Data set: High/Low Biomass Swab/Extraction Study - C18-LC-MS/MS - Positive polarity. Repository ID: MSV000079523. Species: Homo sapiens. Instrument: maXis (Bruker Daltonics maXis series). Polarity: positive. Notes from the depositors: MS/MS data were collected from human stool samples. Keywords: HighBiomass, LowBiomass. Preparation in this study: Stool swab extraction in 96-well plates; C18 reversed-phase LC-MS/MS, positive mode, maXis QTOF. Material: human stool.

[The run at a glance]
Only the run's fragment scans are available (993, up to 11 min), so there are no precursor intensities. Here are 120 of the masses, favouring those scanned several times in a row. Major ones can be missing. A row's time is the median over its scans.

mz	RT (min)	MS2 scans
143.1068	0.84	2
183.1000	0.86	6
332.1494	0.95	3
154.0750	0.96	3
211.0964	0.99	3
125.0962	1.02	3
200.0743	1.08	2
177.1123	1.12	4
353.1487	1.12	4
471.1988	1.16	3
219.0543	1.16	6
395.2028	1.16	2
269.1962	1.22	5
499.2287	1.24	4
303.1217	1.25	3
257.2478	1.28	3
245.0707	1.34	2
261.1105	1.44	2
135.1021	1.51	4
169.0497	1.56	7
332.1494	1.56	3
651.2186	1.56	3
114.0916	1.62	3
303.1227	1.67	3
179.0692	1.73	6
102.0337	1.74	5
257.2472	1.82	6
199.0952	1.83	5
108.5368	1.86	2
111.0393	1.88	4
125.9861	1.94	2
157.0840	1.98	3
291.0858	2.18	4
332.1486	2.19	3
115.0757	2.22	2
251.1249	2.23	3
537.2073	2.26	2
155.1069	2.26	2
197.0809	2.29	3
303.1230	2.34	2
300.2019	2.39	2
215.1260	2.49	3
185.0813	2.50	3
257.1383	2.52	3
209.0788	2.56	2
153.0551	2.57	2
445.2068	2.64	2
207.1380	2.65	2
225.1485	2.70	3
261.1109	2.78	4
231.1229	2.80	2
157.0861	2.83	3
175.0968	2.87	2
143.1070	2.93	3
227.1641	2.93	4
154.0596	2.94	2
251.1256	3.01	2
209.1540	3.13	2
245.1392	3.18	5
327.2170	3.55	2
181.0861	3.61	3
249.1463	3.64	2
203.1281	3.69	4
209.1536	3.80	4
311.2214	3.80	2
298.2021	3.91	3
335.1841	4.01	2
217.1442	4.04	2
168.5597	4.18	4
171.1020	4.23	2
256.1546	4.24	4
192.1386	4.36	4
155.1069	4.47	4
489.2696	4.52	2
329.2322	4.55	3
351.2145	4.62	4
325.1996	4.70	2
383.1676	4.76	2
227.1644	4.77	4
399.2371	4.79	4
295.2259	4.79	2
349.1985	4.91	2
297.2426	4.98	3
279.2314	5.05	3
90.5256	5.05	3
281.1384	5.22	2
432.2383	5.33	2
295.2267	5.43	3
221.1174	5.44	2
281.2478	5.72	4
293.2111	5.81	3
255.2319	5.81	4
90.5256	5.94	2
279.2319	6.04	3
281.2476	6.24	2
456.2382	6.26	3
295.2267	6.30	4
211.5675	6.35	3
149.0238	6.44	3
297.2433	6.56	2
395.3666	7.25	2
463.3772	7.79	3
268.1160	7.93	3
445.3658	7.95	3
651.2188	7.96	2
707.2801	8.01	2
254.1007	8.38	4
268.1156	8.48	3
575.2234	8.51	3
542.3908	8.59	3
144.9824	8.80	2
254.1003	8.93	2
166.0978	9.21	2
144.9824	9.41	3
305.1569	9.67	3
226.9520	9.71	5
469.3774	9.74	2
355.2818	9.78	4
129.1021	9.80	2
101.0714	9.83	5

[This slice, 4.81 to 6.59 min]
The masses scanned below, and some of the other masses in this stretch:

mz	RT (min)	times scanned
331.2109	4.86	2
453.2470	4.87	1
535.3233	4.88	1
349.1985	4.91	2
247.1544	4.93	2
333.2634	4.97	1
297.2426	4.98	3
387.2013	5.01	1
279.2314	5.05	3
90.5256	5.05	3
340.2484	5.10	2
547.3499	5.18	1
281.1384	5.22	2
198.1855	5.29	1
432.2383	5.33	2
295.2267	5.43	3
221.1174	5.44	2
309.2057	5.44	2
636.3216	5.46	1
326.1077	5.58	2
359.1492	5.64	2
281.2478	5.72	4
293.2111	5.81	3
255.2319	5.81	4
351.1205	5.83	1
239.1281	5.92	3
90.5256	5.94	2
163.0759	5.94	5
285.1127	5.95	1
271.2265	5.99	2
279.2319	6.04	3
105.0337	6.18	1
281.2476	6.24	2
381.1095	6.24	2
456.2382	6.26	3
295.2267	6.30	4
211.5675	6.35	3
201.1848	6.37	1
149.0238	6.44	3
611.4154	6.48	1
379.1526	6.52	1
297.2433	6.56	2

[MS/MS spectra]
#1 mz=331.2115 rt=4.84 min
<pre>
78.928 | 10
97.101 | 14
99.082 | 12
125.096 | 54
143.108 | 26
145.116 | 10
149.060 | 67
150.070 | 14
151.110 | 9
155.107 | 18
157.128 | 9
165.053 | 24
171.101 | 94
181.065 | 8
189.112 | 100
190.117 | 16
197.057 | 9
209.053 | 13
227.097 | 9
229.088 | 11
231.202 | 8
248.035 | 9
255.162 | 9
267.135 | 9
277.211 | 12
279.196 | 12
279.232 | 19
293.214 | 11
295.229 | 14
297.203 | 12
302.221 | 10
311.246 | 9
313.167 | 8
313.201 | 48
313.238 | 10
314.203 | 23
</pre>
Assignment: Ion formula probably C17H31O6+. (p = 0.81).
Peak assignments:
  97.101 C7H13+
  99.082 C6H11O+
  125.096 C8H13O+
  143.108 C8H15O2+
  149.060 C9H9O2+
  155.107 C9H15O2+
  171.101 C9H15O3+
  189.112 C9H17O4+
  255.162 C14H23O4+ (C3H8O2 lost)
  313.201 C17H29O5+ (H2O lost)

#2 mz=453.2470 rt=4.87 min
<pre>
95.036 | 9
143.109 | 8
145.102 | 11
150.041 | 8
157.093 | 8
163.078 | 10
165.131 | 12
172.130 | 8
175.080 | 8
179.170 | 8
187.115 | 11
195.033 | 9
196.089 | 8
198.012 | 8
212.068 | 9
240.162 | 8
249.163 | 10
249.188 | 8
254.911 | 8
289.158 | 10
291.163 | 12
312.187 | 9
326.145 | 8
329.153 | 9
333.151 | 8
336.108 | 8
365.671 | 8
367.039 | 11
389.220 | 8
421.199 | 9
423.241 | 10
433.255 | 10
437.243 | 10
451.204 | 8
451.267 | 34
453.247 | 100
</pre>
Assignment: By mass alone: 145.102 C11H13+.

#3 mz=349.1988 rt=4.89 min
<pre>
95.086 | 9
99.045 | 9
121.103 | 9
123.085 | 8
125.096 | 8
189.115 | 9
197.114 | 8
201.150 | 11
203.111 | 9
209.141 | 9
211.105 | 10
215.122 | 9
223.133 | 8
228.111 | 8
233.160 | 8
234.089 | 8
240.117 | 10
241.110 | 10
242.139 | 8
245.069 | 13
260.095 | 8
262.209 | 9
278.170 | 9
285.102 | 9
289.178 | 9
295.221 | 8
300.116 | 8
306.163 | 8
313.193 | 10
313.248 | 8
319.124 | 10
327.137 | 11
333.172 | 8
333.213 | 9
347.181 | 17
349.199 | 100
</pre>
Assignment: Ion formula probably C18H30NaO5+. This ion alone may not settle the call.

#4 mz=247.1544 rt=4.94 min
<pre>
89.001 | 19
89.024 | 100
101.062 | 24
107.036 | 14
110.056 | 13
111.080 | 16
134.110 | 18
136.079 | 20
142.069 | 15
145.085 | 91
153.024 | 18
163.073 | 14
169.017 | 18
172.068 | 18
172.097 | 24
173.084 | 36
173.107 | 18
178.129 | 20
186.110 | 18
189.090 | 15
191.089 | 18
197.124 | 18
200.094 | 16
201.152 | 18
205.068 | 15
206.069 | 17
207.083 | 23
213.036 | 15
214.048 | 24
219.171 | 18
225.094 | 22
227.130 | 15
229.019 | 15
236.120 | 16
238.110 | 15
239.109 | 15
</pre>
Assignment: Ion formula probably C12H23O5+. Much of the strong signal is not assigned to this ion.

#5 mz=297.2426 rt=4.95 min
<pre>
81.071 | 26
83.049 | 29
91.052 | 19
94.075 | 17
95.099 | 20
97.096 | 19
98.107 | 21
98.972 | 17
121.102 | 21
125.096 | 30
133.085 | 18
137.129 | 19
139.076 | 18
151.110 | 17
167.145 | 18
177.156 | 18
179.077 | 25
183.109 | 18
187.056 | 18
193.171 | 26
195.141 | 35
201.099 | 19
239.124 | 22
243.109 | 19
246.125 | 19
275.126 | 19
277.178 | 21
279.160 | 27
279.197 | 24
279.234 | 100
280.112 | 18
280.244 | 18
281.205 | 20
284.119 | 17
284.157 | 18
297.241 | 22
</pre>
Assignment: Composition C18H33O3+; not identified further. Much of the strong signal is not assigned to this ion.

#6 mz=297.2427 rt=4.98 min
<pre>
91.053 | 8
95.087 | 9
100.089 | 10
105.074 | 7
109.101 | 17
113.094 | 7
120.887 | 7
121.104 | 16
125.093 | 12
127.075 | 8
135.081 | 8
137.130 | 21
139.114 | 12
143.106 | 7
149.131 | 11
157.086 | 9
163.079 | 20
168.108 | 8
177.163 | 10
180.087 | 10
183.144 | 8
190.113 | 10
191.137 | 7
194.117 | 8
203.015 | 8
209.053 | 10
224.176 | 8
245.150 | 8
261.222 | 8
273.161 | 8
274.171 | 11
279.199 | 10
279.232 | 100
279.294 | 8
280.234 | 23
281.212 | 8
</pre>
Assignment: Composition C18H33O3+; not identified further. (p = 0.93).
Peak assignments:
  91.053 C7H7+
  95.087 C7H11+
  109.101 C8H13+
  127.075 C7H11O2+
  135.081 C9H11O+
  143.106 C8H15O2+
  149.131 C11H17+
  157.086 C8H13O3+
  177.163 C13H21+
  261.222 C18H29O+ (2 H2O lost)
  279.232 C18H31O2+ (H2O lost)
  281.212 C17H29O3+ (CH4 lost)

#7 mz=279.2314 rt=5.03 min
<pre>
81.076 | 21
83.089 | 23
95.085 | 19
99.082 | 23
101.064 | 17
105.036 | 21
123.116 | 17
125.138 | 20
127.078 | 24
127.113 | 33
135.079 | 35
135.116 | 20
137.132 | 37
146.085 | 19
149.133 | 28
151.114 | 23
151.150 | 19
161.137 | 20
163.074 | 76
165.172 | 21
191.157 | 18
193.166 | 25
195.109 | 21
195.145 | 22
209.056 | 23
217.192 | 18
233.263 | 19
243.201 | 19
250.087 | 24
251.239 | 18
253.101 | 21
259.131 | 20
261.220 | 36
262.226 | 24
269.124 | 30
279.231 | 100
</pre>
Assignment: Ion formula probably C18H31O2+. Much of the strong signal is not assigned to this ion.

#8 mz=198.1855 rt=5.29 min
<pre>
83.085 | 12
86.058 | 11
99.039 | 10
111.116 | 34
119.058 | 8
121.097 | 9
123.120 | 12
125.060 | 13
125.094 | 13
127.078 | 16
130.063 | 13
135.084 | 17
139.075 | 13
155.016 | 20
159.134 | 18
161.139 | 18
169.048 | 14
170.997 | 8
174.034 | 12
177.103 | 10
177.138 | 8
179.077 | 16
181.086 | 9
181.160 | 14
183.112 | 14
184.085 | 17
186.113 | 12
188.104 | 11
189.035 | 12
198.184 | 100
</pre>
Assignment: Ion formula probably C12H24NO+. Much of the strong signal is not assigned to this ion.

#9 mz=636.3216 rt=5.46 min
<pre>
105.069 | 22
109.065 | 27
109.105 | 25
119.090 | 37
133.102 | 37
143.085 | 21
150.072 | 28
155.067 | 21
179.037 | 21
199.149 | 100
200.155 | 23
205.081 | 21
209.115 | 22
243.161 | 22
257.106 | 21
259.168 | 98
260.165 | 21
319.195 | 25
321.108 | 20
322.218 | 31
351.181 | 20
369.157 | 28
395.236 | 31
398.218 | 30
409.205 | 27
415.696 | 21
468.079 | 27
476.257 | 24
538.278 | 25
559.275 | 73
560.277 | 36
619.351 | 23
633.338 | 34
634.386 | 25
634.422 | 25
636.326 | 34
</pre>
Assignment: Candidate ion formulas, none certain: C33H50NO9S+, score 0.11. By mass alone: 133.102 C10H13+.

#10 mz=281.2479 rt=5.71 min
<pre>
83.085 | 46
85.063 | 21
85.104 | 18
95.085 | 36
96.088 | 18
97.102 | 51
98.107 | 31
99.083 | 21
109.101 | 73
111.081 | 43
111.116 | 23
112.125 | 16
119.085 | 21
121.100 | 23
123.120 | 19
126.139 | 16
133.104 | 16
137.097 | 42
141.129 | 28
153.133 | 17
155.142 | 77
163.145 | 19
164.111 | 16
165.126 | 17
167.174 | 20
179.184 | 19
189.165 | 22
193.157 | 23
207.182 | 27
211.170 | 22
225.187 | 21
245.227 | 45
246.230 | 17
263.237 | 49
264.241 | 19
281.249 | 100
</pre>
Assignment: Composition C18H33O2+; not identified further. (p = 1.00).
Peak assignments:
  83.085 C6H11+
  95.085 C7H11+
  97.102 C7H13+
  109.101 C8H13+
  111.081 C7H11O+
  111.116 C8H15+
  119.085 C9H11+
  121.100 C9H13+
  137.097 C9H13O+
  141.129 C9H17O+
  155.142 C10H19O+
  165.126 C11H17O+
  211.170 C13H23O2+ (C5H10 lost)
  225.187 C14H25O2+ (C4H8 lost)
  245.227 C18H29+ (2 H2O lost)
  263.237 C18H31O+ (H2O lost)
  281.249 C18H33O2+ precursor

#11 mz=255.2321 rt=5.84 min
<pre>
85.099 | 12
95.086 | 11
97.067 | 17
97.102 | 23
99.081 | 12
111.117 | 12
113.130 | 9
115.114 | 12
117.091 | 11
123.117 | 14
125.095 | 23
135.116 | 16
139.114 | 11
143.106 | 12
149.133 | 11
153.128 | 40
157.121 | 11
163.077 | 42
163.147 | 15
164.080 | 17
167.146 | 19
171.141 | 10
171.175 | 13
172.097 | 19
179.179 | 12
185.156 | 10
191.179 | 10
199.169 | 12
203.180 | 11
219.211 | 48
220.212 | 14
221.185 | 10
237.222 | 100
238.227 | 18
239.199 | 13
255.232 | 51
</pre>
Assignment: Composition C16H31O2+; not identified further. (p = 0.99).
Peak assignments:
  95.086 C7H11+
  97.102 C7H13+
  99.081 C6H11O+
  111.117 C8H15+
  117.091 C6H13O2+
  123.117 C9H15+
  125.095 C8H13O+
  135.116 C10H15+
  143.106 C8H15O2+
  153.128 C10H17O+
  171.175 C11H23O+ (C5H8O lost)
  179.179 C13H23+ (C3H8O2 lost)
  191.179 C14H23+
  199.169 C12H23O2+ (C4H8 lost)
  203.180 C15H23+
  219.211 C16H27+ (2 H2O lost)
  237.222 C16H29O+ (H2O lost)
  239.199 C15H27O2+ (CH4 lost)
  255.232 C16H31O2+ precursor
Structure candidates for C16H30O2 [M+H]+, most likely first:
  5-hexadecanolide, CCCCCCCCCCCC1CCCC(=O)O1 0.10
  none of these 0.90

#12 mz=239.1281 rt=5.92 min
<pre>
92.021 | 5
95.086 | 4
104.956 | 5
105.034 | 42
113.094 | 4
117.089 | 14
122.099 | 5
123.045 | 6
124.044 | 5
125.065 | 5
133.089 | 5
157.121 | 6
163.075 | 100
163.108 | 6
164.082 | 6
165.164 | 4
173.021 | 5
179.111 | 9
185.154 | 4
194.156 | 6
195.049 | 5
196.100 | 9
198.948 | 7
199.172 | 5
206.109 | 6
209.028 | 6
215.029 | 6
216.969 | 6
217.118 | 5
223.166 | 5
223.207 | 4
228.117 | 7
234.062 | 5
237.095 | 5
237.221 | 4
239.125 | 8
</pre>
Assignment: Ion C13H19O4+, likely [M+H]+ of C13H18O4; structure open. (p = 0.93).
Peak assignments:
  95.086 C7H11+
  105.034 C7H5O+
  123.045 C7H7O2+
  157.121 C9H17O2+ (C4H2O2 lost)
  163.075 C10H11O2+ (C3H8O2 lost)
  239.125 C13H19O4+ precursor
Structure candidates for C13H18O4 [M+H]+, most likely first:
  1-(2-hydroxypropoxy)propan-2-yl benzoate, CC(O)COCC(C)OC(=O)c1ccccc1 0.38
  1-(1-hydroxypropan-2-yloxy)propan-2-yl benzoate, CC(CO)OCC(C)OC(=O)c1ccccc1 0.12
  none of these 0.50

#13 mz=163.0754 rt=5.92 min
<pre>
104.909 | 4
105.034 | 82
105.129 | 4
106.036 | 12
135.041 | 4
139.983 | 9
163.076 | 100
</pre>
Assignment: Composition C10H11O2+; not identified further. (p = 1.00).
Peak assignments:
  105.034 C7H5O+ (C3H6O lost)
  163.076 C10H11O2+ precursor
Structure candidates for C10H10O2 [M+H]+, most likely first:
  Allyl benzoate, C=CCOC(=O)c1ccccc1 0.29
  Benzoylacetone, CC(=O)CC(=O)c1ccccc1 0.17
  none of these 0.54

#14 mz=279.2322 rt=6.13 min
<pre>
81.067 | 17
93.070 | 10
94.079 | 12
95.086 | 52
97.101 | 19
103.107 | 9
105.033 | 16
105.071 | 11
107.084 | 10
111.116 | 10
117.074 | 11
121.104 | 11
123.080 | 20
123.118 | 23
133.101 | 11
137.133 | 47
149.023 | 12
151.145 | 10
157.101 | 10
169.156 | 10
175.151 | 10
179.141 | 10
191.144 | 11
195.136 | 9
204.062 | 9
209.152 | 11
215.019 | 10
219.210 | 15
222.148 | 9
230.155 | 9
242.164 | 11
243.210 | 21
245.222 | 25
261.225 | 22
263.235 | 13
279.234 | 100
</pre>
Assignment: Composition C18H31O2+; not identified further. (p = 1.00).
Peak assignments:
  93.070 C7H9+
  95.086 C7H11+
  97.101 C7H13+
  105.033 C7H5O+
  105.071 C8H9+
  107.084 C8H11+
  111.116 C8H15+
  123.080 C8H11O+
  123.118 C9H15+
  133.101 C10H13+
  137.133 C10H17+
  191.144 C13H19O+ (C5H12O lost)
  195.136 C12H19O2+ (C6H12 lost)
  219.210 C16H27+ (C2H4O2 lost)
  243.210 C18H27+ (2 H2O lost)
  279.234 C18H31O2+ precursor

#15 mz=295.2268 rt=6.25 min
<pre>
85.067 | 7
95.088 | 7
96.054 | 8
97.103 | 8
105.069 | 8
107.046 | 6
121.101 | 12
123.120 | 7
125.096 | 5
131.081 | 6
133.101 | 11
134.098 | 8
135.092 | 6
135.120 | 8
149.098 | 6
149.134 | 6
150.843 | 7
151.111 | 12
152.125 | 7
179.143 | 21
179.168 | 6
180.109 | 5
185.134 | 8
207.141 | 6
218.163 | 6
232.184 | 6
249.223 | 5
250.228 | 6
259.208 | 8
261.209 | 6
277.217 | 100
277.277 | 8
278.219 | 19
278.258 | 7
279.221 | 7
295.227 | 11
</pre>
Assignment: Composition C18H31O3+; not identified further. (p = 1.00).
Peak assignments:
  97.103 C7H13+
  105.069 C8H9+
  121.101 C9H13+
  125.096 C8H13O+
  133.101 C10H13+
  151.111 C10H15O+
  179.143 C12H19O+
  249.223 C17H29O+ (CH2O2 lost)
  259.208 C18H27O+ (2 H2O lost)
  277.217 C18H29O2+ (H2O lost)
  295.227 C18H31O3+ precursor

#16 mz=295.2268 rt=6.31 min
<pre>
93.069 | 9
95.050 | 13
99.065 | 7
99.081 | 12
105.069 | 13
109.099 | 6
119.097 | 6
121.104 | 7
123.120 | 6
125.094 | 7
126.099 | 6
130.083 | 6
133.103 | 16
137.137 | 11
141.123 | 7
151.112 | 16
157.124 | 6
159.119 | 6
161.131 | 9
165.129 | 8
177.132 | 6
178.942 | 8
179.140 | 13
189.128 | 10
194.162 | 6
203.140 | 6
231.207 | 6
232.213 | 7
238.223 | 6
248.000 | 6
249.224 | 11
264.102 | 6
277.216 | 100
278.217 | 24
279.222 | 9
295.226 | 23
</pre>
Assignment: Composition C18H31O3+; not identified further. (p = 0.99).
Peak assignments:
  93.069 C7H9+
  95.050 C6H7O+
  99.081 C6H11O+
  105.069 C8H9+
  133.103 C10H13+
  151.112 C10H15O+
  157.124 C9H17O2+
  165.129 C11H17O+
  277.216 C18H29O2+ (H2O lost)
  295.226 C18H31O3+ precursor

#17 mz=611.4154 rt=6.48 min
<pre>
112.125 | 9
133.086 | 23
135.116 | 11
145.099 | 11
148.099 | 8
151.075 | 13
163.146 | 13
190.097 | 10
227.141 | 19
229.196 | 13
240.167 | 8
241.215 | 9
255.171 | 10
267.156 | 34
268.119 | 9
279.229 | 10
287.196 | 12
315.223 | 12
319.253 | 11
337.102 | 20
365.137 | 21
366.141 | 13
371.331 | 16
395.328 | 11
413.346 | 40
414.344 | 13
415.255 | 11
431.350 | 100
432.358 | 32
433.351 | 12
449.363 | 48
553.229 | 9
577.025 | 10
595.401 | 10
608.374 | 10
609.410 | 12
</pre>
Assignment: Ion formula probably C34H59O9+.

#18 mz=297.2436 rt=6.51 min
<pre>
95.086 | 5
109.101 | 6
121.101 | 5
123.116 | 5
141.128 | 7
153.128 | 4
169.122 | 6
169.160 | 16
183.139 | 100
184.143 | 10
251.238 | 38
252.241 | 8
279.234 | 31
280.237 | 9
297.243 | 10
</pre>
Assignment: Composition C18H33O3+; not identified further. (p = 0.99).
Peak assignments:
  95.086 C7H11+
  109.101 C8H13+
  121.101 C9H13+
  123.116 C9H15+
  141.128 C9H17O+
  153.128 C10H17O+
  169.122 C10H17O2+
  169.160 C11H21O+
  183.139 C11H19O2+
  251.238 C17H31O+ (CH2O2 lost)
  279.234 C18H31O2+ (H2O lost)
  297.243 C18H33O3+ precursor

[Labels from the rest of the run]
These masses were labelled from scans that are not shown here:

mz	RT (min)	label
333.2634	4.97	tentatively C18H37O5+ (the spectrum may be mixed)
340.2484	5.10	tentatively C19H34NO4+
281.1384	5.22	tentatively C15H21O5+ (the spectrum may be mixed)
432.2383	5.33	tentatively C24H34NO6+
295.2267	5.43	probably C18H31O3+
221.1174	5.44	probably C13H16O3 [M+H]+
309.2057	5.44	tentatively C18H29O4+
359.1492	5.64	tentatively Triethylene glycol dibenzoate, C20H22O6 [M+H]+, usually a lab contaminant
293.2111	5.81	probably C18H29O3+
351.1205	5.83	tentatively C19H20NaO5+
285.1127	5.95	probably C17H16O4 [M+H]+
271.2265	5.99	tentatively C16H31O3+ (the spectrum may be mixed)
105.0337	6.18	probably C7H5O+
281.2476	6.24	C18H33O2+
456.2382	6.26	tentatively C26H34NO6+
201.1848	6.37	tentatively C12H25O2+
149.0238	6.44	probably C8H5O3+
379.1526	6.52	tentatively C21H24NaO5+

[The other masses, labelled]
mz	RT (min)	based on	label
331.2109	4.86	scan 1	tentatively C17H31O6+
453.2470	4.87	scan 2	unlabelled
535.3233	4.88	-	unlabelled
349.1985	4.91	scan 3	tentatively C18H30NaO5+
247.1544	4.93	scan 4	tentatively C12H23O5+ (the spectrum may be mixed)
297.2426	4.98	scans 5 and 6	probably C18H33O3+ (the spectrum may be mixed)
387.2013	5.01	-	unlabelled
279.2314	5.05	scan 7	tentatively C18H31O2+ (the spectrum may be mixed)
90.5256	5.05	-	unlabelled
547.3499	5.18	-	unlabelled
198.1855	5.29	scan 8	tentatively C12H24NO+ (the spectrum may be mixed)
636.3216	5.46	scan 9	unlabelled
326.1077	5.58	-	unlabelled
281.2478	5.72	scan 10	C18H33O2+
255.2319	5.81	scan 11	C16H31O2+
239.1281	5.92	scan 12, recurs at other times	probably C13H18O4 [M+H]+ (perhaps background, or a peak's tail)
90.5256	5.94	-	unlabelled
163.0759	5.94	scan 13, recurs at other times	C10H11O2+ (perhaps background, or a peak's tail)
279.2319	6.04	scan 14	C18H31O2+
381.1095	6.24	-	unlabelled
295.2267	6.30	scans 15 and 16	C18H31O3+
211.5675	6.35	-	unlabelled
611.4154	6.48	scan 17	tentatively C34H59O9+
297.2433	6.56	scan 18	C18H33O3+